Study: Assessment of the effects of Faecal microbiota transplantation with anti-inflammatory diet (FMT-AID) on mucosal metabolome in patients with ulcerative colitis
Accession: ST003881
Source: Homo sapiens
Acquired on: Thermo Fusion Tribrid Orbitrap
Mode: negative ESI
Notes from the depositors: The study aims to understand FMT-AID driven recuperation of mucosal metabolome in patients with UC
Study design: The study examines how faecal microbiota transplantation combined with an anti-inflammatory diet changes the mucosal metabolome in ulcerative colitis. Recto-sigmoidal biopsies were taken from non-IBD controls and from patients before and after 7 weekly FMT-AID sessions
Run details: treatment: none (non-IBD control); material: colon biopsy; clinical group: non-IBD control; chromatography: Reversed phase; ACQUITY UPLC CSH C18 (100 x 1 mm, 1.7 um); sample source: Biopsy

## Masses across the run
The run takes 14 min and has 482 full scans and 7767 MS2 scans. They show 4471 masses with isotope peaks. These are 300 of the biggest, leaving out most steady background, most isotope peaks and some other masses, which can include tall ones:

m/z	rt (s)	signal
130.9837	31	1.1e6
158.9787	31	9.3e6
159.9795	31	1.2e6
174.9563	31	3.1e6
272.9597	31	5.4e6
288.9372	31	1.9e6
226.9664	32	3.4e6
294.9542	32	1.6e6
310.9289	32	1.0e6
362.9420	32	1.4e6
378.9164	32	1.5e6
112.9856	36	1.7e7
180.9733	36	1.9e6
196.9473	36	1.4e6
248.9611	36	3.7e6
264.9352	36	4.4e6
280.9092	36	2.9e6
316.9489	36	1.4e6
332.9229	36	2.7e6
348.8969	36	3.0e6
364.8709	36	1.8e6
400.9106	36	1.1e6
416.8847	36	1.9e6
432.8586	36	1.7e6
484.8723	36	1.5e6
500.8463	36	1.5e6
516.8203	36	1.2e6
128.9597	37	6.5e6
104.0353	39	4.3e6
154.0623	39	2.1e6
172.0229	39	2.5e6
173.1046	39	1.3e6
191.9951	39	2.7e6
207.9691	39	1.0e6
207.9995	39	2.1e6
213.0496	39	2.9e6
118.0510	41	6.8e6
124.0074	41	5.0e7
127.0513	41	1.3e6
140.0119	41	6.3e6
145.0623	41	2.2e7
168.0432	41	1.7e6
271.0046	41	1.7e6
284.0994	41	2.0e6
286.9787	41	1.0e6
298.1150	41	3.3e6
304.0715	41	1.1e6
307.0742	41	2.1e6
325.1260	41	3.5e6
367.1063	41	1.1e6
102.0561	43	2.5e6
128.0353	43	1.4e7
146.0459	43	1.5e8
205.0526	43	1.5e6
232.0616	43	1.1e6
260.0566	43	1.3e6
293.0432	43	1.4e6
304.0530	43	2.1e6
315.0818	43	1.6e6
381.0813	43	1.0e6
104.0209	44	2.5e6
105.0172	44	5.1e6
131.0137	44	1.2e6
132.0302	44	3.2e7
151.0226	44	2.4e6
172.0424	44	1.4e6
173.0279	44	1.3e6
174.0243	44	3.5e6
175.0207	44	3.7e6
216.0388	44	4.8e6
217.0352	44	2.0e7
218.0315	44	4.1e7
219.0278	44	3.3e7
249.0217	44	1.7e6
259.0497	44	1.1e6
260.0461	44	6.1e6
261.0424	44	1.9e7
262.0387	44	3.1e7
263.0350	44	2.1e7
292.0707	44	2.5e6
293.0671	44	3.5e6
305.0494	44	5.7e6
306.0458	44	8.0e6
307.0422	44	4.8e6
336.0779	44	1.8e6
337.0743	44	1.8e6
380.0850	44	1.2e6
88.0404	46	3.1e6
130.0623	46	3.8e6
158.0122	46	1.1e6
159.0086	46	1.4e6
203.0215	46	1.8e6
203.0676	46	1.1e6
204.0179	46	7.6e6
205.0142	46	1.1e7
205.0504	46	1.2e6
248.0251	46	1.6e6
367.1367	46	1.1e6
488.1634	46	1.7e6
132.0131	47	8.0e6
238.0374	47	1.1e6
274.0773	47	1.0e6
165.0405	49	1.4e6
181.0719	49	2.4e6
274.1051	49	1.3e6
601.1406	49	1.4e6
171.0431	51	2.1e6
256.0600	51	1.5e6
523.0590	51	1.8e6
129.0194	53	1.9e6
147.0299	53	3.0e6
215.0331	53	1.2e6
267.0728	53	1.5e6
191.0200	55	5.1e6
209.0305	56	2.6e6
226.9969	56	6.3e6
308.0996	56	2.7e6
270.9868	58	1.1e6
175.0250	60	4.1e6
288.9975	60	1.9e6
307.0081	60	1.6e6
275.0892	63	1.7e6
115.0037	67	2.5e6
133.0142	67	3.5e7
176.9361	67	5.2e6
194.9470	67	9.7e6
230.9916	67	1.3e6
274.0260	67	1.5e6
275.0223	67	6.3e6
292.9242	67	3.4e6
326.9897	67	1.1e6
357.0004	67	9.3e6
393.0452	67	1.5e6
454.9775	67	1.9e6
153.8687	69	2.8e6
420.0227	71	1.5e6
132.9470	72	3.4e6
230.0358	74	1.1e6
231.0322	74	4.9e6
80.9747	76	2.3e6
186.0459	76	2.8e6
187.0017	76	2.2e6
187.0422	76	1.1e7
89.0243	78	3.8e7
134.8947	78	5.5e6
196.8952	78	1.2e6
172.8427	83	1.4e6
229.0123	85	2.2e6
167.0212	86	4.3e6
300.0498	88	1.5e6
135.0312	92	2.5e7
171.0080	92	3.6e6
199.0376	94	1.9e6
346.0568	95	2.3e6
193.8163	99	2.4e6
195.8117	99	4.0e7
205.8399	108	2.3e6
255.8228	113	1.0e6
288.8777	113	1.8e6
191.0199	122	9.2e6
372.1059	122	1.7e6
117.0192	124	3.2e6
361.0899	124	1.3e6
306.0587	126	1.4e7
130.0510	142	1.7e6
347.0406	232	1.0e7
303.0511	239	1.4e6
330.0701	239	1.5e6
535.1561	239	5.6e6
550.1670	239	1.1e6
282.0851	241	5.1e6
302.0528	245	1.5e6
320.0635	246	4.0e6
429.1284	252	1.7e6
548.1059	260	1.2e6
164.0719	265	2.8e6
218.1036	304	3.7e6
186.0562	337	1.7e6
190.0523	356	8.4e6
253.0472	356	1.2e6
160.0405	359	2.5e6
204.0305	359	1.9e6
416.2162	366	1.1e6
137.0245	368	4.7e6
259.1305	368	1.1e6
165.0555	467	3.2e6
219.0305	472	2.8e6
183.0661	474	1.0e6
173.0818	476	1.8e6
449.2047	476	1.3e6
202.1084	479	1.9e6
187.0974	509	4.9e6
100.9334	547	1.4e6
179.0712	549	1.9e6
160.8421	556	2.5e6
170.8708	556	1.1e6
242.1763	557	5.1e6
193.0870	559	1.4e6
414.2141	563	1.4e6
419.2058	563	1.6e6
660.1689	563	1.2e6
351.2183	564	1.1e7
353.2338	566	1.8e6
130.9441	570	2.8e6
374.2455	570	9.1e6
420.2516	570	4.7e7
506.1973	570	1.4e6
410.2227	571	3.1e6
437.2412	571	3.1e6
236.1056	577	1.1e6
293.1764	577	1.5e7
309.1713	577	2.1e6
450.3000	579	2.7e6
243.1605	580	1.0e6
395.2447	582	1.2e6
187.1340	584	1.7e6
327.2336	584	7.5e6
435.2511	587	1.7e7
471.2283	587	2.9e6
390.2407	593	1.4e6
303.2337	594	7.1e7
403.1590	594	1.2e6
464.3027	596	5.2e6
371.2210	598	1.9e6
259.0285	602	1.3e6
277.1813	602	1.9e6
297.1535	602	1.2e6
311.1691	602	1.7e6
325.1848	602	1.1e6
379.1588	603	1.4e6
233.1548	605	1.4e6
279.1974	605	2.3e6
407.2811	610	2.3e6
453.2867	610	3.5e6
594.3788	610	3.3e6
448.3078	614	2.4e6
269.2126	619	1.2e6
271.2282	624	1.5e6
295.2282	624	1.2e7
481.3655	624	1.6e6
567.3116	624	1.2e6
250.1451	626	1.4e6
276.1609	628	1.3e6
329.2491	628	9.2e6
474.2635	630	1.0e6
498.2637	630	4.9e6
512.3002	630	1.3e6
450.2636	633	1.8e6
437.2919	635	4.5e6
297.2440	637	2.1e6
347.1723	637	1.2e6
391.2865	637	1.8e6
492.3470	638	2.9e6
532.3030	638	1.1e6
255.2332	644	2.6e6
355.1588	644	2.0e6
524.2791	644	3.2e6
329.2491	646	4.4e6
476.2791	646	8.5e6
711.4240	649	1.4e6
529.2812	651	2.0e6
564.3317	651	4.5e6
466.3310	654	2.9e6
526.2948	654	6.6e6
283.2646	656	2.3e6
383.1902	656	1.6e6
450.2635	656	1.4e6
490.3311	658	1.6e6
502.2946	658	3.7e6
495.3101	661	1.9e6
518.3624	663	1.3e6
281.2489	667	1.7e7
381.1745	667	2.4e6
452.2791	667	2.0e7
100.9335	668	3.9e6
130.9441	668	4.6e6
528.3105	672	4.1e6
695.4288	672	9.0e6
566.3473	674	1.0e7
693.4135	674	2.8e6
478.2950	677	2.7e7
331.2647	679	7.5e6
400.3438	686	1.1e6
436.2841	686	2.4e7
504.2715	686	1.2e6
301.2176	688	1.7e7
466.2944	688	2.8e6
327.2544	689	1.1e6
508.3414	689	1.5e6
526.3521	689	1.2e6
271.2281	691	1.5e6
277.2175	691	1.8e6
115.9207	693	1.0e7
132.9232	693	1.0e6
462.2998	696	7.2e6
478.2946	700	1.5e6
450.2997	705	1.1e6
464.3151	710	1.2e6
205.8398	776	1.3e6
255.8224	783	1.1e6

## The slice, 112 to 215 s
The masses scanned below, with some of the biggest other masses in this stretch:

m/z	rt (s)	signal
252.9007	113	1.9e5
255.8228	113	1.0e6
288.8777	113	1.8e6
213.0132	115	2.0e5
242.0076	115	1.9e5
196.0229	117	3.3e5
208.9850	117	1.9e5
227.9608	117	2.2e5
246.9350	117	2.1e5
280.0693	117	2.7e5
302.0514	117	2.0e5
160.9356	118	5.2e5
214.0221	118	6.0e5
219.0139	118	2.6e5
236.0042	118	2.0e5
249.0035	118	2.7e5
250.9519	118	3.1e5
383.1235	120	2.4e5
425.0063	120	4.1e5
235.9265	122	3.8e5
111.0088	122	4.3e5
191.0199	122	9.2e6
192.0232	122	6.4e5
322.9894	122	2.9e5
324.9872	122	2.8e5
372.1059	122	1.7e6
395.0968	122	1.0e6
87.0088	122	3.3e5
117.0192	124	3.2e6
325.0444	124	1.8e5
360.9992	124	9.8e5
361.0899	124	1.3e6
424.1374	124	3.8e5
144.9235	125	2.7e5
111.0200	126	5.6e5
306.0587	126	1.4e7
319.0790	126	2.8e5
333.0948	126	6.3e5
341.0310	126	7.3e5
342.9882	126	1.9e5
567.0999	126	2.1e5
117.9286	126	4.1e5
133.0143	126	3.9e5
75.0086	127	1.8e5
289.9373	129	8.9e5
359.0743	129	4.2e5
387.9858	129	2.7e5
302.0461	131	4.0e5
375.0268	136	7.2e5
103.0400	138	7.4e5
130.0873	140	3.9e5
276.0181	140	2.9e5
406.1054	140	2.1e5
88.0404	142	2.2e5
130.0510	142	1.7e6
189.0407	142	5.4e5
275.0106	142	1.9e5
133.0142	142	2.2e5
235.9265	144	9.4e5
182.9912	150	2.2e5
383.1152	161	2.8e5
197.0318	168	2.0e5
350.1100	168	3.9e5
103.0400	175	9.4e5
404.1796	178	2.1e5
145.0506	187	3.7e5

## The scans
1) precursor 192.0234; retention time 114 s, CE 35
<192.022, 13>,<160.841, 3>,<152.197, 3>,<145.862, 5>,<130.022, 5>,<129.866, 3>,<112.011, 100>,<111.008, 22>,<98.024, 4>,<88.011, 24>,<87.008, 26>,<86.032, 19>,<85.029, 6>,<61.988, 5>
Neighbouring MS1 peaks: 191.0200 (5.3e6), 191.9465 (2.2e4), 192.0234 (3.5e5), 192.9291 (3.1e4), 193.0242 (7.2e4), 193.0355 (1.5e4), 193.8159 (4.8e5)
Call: Composition C6H7O7-; not identified further. What was isolated is the M+1 isotope of that ion.

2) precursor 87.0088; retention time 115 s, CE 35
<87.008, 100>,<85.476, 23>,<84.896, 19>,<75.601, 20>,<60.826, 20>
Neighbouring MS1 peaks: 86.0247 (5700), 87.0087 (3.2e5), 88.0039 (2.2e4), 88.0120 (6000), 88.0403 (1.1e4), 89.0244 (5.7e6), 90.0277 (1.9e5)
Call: Composition C3H3O3-; not identified further. Another ion of the same compound would help confirm this.

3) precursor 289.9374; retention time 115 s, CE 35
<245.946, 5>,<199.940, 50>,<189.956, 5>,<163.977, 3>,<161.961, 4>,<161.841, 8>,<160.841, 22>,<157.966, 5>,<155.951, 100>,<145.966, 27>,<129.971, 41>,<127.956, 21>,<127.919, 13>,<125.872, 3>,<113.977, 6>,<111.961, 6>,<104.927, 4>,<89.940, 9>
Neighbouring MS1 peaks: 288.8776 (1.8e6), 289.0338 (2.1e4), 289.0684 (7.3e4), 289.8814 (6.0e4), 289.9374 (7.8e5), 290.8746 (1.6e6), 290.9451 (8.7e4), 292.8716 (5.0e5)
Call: Likely inorganic or metal-containing ion. (p = 0.80)

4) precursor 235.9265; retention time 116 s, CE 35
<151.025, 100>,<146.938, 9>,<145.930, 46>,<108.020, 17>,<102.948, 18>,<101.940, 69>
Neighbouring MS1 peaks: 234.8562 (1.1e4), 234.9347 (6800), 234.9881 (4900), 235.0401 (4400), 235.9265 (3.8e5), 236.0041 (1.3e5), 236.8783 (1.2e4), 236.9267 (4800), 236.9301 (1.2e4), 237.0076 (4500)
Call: Likely inorganic or metal-containing ion. (p = 0.80)

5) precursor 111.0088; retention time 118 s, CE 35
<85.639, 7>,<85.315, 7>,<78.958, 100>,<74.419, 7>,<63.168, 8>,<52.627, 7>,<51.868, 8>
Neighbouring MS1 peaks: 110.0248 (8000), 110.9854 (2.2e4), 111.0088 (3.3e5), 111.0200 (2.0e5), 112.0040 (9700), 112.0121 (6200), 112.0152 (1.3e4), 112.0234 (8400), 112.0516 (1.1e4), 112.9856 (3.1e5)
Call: Ion formula probably C5H3O3-. A better scan would help confirm this. Some main peaks are unassigned, so the spectrum may be mixed.

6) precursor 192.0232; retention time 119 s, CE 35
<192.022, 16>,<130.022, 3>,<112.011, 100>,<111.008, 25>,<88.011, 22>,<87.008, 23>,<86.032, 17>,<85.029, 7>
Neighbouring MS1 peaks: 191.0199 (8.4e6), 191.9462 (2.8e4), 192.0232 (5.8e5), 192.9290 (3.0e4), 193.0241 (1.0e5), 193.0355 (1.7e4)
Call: Composition C6H7O7-; not identified further. What was isolated is the M+1 isotope of that ion.

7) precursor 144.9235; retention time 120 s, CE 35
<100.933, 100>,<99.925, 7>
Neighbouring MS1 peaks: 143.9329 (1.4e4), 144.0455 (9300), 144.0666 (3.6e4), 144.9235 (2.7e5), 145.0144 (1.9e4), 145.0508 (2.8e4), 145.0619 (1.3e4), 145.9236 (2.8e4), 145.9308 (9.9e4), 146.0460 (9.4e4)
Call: Likely inorganic or metal-containing ion. (p = 0.80)

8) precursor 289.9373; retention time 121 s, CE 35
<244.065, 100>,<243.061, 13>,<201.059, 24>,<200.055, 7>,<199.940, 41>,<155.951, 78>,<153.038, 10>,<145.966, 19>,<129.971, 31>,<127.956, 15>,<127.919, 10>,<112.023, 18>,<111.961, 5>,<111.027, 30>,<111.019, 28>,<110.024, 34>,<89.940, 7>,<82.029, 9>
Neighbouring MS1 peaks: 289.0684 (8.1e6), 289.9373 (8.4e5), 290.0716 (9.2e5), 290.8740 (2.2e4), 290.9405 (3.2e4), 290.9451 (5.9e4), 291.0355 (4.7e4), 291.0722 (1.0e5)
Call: Likely iron adduct ion: FeC7H6O9-. (p = 0.53) The spectrum may be mixed.

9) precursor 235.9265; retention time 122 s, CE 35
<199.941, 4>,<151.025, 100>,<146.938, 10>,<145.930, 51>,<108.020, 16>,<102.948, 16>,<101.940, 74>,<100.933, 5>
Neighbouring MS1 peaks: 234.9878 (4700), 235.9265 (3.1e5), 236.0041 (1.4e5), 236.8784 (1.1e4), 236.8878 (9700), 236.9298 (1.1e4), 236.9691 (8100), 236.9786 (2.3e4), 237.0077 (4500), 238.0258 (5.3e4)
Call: Likely inorganic or metal-containing ion. (p = 0.80)

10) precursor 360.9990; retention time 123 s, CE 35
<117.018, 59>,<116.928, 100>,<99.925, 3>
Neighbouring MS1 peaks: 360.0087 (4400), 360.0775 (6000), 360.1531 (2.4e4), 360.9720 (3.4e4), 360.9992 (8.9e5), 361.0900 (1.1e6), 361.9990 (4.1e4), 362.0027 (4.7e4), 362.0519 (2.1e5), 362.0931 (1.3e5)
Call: Likely inorganic or metal-containing ion. (p = 0.80) The spectrum may be mixed.

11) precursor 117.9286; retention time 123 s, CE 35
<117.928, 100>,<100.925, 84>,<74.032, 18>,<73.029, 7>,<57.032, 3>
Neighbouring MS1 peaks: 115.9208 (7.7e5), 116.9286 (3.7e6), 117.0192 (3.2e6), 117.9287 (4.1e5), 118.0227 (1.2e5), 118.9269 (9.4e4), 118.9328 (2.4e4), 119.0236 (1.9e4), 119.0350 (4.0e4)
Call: Likely inorganic or metal-containing ion. A better scan would help confirm this. (p = 0.78)

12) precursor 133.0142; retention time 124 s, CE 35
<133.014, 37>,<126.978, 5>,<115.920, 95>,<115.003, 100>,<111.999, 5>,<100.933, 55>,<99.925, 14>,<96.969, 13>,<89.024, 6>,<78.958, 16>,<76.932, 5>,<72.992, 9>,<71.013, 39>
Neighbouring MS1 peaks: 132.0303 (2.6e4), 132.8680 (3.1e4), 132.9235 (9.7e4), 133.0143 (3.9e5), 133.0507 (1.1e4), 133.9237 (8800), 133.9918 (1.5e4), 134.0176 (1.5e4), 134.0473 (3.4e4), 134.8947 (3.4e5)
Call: Composition C4H5O5-; not identified further.

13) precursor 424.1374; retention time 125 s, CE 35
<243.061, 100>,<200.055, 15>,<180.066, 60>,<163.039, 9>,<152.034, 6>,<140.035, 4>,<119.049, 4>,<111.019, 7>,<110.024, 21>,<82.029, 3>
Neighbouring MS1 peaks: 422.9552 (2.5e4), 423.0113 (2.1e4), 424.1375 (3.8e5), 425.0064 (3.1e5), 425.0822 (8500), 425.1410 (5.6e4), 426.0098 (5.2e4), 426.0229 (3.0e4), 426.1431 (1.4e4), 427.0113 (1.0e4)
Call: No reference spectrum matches. Ranked ion formulas (unconfirmed): C18H22N3O9-, score 0.77. Top candidate: [M-H]- of C18H23N3O9.

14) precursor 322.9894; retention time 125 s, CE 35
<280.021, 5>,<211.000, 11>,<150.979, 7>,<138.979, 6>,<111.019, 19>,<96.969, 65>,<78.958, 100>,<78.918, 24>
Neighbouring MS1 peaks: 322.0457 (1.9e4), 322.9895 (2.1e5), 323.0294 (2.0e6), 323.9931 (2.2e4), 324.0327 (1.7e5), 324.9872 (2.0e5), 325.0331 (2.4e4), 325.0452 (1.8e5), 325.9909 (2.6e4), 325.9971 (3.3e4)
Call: Likely inorganic or metal-containing ion. (p = 0.80) The spectrum may be mixed.

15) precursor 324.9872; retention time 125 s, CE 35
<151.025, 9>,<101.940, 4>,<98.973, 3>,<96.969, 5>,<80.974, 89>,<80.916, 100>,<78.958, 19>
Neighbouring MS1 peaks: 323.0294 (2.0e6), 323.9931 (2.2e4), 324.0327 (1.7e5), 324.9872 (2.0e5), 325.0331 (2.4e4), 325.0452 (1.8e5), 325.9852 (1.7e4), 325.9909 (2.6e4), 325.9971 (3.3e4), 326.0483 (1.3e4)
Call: Likely inorganic or metal-containing ion. (p = 0.80) The spectrum may be mixed.

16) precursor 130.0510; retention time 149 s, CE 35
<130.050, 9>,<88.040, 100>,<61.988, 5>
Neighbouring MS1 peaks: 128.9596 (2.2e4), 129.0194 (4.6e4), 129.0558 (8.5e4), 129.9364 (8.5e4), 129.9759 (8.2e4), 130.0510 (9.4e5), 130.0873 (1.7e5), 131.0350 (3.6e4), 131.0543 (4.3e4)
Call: [M-H]- of C5H9NO3, probably N-acetylalanine, CC(=O)NC(C)C(=O)O. (p = 0.78). Class: Carboxylic acids and derivatives.
Candidates for C5H9NO3 [M-H]-, with the chance of each:
  N-acetylalanine, CC(=O)NC(C)C(=O)O (0.78)
  something else (0.22)

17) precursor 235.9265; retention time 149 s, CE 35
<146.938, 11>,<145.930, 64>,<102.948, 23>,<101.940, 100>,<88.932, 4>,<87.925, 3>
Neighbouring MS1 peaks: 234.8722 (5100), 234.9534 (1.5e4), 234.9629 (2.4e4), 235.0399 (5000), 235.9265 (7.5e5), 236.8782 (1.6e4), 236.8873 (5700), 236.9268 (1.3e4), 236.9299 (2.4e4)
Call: Likely inorganic or metal-containing ion. (p = 0.80)

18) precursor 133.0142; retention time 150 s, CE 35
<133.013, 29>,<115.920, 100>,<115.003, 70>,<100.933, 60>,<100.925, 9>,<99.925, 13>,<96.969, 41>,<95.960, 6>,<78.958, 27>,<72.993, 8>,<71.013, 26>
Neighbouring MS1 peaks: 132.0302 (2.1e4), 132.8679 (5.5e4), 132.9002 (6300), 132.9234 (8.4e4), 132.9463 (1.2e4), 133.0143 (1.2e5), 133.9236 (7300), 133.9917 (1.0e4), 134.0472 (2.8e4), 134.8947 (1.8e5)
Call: Composition C4H5O5-; not identified further. Some main peaks are unassigned, so the spectrum may be mixed. The spectrum may be mixed.

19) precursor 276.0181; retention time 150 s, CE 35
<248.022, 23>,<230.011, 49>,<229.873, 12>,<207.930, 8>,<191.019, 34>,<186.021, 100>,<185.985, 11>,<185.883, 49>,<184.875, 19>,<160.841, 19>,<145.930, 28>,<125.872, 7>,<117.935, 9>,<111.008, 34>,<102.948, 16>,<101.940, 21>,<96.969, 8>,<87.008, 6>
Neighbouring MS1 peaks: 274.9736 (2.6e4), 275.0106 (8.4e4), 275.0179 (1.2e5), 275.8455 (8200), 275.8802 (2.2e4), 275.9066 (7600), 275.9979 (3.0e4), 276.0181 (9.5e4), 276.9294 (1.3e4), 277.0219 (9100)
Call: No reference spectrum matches. Formula: undetermined. Precursor loses CO to 248.022, CH2O2 to 230.011.

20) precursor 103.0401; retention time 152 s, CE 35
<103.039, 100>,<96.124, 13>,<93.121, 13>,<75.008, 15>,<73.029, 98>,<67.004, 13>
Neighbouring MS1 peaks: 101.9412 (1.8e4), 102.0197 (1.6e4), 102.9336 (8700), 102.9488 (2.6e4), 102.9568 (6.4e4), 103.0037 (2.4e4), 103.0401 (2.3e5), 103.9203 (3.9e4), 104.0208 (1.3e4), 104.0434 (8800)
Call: Likely formula C4H8O3 ([M-H]-, ion C4H7O3-). (p = 0.85).
Candidates for C4H8O3 [M-H]-, with the chance of each:
  3-Hydroxyisobutyric acid, CC(CO)C(=O)O (0.34)
  2-(hydroxymethyl)oxetan-3-ol, OCC1OCC1O (0.04)
  something else (0.62)

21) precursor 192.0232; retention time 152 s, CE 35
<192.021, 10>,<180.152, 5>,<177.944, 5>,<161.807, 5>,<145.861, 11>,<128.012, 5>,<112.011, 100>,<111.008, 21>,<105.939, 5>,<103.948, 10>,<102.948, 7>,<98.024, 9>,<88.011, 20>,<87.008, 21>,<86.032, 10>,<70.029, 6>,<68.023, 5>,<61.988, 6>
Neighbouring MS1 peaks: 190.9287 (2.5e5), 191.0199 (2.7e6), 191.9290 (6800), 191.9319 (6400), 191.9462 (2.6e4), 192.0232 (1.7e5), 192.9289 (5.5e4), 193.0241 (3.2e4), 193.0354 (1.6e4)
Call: Composition C6H7O7-; not identified further. What was isolated is the M+1 isotope of that ion.

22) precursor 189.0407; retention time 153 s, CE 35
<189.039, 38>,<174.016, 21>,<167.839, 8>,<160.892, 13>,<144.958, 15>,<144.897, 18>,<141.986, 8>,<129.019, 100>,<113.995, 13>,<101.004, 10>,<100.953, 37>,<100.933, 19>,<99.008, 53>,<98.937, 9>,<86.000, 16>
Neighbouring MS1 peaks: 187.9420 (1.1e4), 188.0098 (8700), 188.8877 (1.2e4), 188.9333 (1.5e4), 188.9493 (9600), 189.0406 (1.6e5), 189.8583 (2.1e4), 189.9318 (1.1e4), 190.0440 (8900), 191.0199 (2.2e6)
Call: Composition C7H9O6-; not identified further. (p = 0.99)

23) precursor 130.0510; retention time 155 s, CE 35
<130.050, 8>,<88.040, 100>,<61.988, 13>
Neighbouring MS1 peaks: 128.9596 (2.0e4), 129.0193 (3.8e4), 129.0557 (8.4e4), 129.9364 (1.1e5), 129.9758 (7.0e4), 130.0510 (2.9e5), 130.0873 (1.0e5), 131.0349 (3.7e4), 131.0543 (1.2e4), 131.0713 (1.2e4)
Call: Composition C5H8NO3-; not identified further. (p = 0.99) Class: Carboxylic acids and derivatives.

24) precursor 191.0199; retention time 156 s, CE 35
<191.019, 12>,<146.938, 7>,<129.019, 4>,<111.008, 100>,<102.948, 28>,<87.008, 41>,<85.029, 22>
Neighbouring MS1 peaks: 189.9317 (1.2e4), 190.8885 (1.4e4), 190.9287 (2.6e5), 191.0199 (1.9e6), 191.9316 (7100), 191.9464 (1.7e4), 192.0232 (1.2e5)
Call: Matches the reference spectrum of Citric acid. Formula C6H8O7, ion [M-H]-, structure O=C(O)CC(O)(CC(=O)O)C(=O)O. Stereochemistry is not determined.

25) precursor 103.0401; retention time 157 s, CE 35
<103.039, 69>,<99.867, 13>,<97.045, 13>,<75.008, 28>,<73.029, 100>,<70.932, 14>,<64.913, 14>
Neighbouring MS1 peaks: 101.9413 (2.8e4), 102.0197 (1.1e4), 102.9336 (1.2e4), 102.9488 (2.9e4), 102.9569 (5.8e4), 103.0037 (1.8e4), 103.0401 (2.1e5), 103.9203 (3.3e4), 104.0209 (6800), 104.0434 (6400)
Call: Likely formula C4H8O3 ([M-H]-, ion C4H7O3-). (p = 0.96)

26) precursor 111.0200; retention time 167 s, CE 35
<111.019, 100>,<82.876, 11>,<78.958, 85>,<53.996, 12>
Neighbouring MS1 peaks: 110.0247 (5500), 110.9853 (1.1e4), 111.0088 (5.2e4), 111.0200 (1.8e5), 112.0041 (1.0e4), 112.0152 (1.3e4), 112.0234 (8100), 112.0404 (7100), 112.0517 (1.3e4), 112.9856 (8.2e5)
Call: Ion formula probably C4H3N2O2-. Some main peaks are unassigned, so the spectrum may be mixed.

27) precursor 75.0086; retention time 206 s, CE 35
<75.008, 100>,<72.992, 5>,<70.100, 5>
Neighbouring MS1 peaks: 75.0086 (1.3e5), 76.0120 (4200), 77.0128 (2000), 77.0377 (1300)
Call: Composition C2H3O3-; not identified further. A better scan would help confirm this.

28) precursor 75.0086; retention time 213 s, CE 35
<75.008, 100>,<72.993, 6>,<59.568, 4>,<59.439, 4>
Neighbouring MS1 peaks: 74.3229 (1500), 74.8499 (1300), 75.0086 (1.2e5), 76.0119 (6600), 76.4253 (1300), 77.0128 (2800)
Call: Composition C2H3O3-; not identified further. A better scan would help confirm this.

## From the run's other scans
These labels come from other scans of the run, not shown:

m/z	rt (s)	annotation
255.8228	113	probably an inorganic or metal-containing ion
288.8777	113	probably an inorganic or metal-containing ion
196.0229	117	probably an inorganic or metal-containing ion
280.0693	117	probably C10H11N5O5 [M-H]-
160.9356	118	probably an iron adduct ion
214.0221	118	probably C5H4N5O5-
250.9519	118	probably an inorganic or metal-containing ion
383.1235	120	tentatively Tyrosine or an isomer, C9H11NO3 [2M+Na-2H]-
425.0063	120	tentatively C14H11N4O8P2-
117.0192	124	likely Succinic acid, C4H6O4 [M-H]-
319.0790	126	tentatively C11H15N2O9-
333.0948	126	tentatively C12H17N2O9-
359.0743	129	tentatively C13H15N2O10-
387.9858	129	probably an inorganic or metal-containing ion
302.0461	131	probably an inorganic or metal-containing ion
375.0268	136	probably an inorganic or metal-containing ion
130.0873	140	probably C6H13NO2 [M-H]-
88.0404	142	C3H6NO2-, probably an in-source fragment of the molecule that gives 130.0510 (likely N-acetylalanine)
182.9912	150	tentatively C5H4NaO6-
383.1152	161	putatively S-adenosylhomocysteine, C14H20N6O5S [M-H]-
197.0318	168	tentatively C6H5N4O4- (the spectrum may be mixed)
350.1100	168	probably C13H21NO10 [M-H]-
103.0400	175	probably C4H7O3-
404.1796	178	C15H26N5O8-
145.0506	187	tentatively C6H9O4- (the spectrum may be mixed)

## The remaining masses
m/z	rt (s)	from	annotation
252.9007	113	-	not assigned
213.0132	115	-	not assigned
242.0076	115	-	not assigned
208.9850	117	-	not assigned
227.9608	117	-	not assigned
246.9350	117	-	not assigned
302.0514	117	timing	probably [M+Na-2H]- of the molecule that gives 280.0693 (C10H11N5O5)
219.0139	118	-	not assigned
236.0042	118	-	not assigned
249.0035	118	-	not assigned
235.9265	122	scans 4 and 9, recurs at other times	probably an inorganic or metal-containing ion (perhaps background, or a peak's tail)
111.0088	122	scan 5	tentatively C5H3O3- (the spectrum may be mixed)
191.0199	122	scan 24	putatively Citric acid, C6H8O7 [M-H]-
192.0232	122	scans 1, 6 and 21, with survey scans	probably an isotope peak of 191.0199
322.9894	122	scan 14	probably an inorganic or metal-containing ion
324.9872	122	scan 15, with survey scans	probably an isotope peak of 322.9894
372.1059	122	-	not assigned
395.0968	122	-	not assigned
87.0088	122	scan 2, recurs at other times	probably C3H3O3- (perhaps background, or a peak's tail)
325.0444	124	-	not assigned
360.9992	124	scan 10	probably an inorganic or metal-containing ion
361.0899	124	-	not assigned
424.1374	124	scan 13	not assigned
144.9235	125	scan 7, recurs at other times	probably an inorganic or metal-containing ion (perhaps background, or a peak's tail)
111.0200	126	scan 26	tentatively C4H3N2O2- (the spectrum may be mixed)
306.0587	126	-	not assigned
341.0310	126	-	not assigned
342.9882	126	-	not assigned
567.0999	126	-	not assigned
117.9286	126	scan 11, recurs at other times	probably an inorganic or metal-containing ion (perhaps background, or a peak's tail)
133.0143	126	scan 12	probably C4H5O5-
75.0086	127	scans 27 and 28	probably C2H3O3-
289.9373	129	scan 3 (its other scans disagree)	probably an inorganic or metal-containing ion
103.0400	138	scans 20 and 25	probably C4H8O3 [M-H]-
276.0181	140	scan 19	not assigned
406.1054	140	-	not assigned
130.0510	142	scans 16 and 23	likely N-acetylalanine, C5H9NO3 [M-H]-
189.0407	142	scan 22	C7H9O6-
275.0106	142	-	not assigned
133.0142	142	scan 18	probably C4H5O5- (the spectrum may be mixed)
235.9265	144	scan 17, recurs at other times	probably an inorganic or metal-containing ion (perhaps background, or a peak's tail)

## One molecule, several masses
- At 117 s, 2 masses probably come from one molecule, C10H11N5O5: 280.0693 [M-H]- and 302.0514 [M+Na-2H]-.
- At 142 s, 2 masses probably come from one molecule, likely N-acetylalanine (C5H9NO3): 130.0510 [M-H]- and 88.0404 fragment.